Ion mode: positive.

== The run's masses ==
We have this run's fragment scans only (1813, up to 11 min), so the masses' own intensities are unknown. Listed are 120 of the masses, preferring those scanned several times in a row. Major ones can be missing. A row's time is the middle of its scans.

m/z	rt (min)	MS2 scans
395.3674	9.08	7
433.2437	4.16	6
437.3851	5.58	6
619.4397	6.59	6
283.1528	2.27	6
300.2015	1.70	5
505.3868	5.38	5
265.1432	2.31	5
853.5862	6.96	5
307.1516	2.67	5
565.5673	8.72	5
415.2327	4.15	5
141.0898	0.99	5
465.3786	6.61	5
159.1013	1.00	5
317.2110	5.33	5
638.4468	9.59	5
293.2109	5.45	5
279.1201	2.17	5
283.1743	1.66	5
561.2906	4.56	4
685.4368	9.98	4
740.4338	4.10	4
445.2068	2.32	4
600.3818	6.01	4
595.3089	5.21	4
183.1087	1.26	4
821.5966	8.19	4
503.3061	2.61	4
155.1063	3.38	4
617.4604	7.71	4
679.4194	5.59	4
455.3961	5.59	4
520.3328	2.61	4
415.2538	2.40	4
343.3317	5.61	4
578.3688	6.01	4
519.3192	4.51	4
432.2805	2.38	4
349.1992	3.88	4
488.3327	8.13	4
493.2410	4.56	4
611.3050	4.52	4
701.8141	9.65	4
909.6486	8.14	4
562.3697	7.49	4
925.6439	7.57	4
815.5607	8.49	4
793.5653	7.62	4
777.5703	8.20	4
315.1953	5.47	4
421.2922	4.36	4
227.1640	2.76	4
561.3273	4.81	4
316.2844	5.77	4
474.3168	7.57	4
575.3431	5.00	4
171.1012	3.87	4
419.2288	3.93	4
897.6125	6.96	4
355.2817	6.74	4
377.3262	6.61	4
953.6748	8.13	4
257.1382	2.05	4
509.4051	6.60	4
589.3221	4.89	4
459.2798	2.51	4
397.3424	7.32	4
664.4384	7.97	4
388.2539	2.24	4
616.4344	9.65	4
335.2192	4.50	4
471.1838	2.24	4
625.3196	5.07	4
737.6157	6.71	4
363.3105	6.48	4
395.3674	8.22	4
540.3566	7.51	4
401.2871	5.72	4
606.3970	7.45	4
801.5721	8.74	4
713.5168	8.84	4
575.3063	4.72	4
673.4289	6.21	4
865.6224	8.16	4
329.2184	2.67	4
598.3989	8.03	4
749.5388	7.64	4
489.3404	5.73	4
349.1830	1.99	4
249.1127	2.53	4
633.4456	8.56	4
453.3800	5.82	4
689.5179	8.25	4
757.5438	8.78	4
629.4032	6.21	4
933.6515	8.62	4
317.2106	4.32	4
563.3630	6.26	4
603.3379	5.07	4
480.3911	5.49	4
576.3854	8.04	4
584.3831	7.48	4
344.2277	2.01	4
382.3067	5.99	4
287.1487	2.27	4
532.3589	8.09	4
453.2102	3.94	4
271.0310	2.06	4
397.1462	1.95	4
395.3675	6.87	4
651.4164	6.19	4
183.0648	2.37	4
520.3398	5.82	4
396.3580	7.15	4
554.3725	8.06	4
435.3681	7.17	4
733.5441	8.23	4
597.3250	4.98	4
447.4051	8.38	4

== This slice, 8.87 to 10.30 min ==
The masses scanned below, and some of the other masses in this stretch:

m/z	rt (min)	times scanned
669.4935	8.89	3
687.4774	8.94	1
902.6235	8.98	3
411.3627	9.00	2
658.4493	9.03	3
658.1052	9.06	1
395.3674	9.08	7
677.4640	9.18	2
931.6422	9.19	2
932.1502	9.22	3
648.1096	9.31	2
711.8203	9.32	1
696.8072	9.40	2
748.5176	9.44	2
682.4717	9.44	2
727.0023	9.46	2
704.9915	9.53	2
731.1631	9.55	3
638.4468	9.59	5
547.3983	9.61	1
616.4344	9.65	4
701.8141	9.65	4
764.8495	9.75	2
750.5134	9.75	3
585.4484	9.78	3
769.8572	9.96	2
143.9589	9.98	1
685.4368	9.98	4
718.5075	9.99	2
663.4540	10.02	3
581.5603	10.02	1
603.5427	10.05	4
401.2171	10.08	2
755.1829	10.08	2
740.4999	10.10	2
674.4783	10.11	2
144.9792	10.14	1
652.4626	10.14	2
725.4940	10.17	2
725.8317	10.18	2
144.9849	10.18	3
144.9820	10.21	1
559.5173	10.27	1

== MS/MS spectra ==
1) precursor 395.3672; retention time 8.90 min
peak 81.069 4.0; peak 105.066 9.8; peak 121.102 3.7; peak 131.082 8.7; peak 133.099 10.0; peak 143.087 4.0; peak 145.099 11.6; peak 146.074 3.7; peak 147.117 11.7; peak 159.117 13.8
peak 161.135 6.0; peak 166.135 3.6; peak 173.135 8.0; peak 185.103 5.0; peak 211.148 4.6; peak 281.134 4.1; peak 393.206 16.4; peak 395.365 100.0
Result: Tentative composition C29H47+. This scan alone may not settle the call.

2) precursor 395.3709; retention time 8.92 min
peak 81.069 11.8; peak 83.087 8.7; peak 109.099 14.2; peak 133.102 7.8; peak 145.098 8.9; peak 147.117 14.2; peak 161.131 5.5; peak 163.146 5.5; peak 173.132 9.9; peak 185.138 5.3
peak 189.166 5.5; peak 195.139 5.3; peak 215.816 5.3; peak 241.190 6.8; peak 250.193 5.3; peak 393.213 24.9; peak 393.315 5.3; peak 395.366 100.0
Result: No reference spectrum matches. Formula: undetermined. Fragments with one fitting formula: 173.132 C13H17+, 147.117 C11H15+.

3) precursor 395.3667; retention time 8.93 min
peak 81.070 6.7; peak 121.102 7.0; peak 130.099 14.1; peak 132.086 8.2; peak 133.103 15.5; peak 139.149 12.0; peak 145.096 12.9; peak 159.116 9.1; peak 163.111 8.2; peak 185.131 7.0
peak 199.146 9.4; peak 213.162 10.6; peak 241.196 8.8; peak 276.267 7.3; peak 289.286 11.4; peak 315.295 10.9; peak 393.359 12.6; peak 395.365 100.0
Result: Tentative composition C29H47+. This scan alone may not settle the call.

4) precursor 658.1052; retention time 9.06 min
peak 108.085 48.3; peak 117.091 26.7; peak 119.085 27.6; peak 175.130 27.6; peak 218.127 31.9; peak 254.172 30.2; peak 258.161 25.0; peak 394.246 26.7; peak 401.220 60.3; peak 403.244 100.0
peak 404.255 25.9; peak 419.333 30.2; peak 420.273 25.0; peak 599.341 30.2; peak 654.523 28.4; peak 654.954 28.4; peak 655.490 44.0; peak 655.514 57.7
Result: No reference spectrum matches. Formula: undetermined. Fragments with one fitting formula: 119.085 C9H11+, 117.091 C6H13O2+.

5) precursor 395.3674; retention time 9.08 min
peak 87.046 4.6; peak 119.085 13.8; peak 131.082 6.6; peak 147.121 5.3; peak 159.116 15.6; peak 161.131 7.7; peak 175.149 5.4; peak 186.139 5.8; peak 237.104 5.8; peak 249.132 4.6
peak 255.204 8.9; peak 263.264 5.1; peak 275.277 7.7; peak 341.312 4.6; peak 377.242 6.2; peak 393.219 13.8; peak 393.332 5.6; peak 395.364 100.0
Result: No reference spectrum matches. Formula: undetermined. Fragments with one fitting formula: 159.116 C12H15+, 131.082 C5H11N2O2+.

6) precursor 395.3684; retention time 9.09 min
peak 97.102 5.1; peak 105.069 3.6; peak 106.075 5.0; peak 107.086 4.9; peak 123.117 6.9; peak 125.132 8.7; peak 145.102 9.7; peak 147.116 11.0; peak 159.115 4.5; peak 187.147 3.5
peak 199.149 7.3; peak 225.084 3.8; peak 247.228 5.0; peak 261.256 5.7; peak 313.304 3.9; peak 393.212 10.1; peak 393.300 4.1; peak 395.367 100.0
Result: Ion formula C29H47+; adduct and structure open. This scan alone may not settle the call.

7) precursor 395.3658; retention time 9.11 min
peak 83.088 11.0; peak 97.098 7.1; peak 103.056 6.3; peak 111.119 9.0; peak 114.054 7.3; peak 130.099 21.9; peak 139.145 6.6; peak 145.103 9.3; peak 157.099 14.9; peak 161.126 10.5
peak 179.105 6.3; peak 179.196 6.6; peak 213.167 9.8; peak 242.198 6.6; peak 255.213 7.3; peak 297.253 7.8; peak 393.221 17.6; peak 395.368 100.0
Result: Tentative composition C29H47+. This scan alone may not settle the call.

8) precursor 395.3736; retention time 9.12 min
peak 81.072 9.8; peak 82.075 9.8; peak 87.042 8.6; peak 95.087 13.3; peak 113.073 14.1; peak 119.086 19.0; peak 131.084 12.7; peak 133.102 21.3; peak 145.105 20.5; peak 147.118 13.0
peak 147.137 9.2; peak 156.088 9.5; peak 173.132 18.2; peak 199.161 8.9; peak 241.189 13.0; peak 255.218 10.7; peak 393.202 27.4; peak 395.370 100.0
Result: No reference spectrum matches. Formula: undetermined. Fragments with one fitting formula: 173.132 C13H17+.

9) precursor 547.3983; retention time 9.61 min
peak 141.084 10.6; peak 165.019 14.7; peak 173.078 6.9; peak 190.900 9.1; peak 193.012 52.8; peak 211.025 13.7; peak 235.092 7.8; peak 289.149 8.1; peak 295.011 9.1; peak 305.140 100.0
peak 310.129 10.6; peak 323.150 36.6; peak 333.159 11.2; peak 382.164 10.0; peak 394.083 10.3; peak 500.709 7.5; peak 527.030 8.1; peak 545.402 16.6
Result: Likely formula C33H54O6 ([M+H]+, ion C33H55O6+).

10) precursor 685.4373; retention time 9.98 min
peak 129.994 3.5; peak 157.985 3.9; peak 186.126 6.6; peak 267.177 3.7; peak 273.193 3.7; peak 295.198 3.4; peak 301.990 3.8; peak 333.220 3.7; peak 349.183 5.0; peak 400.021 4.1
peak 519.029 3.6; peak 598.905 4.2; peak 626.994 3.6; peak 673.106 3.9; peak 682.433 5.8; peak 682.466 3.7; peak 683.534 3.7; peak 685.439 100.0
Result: Ion formula C42H63NaO4P+; adduct and structure open. This ion alone may not settle the call.

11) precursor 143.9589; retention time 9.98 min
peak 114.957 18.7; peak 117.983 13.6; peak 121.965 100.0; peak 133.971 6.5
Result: Likely inorganic or metal-containing ion.

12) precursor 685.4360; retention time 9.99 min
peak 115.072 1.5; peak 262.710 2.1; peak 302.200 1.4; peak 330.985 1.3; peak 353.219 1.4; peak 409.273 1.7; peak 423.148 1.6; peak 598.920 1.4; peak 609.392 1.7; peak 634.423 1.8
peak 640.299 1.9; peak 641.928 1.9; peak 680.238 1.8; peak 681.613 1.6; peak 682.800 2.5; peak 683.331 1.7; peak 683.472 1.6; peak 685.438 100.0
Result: Ion formula C42H63NaO4P+; adduct and structure open. This ion alone may not settle the call.

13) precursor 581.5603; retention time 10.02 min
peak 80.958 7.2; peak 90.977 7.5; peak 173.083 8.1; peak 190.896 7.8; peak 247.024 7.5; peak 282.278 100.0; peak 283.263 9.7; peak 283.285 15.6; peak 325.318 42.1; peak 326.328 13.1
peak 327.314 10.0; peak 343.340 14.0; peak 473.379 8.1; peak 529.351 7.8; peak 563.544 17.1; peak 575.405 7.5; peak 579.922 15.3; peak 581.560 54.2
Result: Tentative composition C36H73N2O3+.
Annotated peaks:
- 282.278 C18H36NO+
- 283.263 C18H35O2+
- 581.560 C36H73N2O3+ (precursor)

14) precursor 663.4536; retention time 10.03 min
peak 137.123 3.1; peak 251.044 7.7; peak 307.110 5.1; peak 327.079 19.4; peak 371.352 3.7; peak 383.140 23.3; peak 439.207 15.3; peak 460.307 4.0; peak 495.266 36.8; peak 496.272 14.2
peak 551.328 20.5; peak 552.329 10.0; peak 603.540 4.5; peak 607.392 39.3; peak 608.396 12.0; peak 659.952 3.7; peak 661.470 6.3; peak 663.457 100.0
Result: [M+H]+ of C42H63O4P. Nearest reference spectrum Tris(2,4-di-tert-butylphenyl)phosphate, CC(C)(C)c1ccc(OP(=O)(Oc2ccc(C(C)(C)C)cc2C(C)(C)C)Oc2ccc(C(C)(C)C)cc2C(C)(C)C)c(C(C)(C)C)c1; the fit is partial, so an isomer is as likely.
Annotated peaks:
- 383.140 C22H24O4P+
- 495.266 C30H40O4P+
- 496.272 C30H41O4P+•
- 551.328 C34H48O4P+
- 607.392 C38H56O4P+
- 663.457 C42H64O4P+ (precursor)

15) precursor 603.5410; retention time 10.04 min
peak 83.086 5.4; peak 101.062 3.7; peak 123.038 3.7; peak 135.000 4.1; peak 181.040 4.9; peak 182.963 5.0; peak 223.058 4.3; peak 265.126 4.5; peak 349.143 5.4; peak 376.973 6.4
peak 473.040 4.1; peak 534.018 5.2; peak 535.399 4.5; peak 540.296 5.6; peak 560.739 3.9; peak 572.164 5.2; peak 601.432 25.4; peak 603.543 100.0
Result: Tentative composition C36H72N2NaO3+. This ion alone may not settle the call.

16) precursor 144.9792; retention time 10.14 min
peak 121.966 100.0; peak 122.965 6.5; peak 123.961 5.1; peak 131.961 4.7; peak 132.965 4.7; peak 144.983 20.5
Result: Likely inorganic or metal-containing ion.

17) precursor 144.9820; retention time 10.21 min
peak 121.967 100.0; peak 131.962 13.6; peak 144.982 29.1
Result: Likely inorganic or metal-containing ion.

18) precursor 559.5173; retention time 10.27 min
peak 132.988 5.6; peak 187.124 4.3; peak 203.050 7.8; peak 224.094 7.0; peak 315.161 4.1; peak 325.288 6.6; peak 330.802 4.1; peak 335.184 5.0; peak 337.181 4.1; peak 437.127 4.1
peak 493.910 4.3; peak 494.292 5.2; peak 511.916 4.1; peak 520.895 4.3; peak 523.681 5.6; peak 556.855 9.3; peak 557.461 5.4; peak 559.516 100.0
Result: Tentative composition C34H68N2NaO2+. This ion alone may not settle the call.

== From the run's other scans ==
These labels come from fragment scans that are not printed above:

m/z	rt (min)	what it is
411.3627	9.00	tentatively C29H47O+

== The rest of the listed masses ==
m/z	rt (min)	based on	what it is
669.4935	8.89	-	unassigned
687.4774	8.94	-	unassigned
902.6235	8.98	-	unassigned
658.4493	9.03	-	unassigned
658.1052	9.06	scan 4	unassigned
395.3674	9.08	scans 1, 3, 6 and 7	tentatively C29H47+
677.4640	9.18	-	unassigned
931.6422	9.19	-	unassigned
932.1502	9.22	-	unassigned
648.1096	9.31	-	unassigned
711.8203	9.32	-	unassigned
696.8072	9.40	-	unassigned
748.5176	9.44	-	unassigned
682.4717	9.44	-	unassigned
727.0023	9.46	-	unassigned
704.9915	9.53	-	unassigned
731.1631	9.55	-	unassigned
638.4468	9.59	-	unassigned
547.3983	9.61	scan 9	probably C33H54O6 [M+H]+
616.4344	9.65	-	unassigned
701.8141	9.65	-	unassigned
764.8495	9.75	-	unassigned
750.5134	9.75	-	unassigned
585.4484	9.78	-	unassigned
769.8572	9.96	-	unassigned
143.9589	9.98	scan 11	probably an inorganic or metal-containing ion
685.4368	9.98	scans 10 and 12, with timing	probably [M+Na]+ of the molecule that gives 663.4540 (tentatively Tris(2,4-di-tert-butylphenyl)phosphate or an isomer), usually a lab contaminant
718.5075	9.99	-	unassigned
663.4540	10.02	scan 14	tentatively Tris(2,4-di-tert-butylphenyl)phosphate or an isomer, C42H63O4P [M+H]+, usually a lab contaminant
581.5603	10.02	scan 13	tentatively C36H73N2O3+
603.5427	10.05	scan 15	tentatively C36H72N2NaO3+
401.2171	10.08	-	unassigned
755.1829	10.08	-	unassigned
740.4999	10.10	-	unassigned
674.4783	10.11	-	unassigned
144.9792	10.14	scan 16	probably an inorganic or metal-containing ion
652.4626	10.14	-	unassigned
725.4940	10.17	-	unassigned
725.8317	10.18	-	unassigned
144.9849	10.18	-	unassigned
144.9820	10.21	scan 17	probably an inorganic or metal-containing ion
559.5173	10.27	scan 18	tentatively C34H68N2NaO2+

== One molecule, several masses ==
- At 10.02 min, 2 masses probably come from one molecule, tentatively Tris(2,4-di-tert-butylphenyl)phosphate or an isomer (C42H63O4P), usually a lab contaminant: 663.4540 [M+H]+ and 685.4368 [M+Na]+.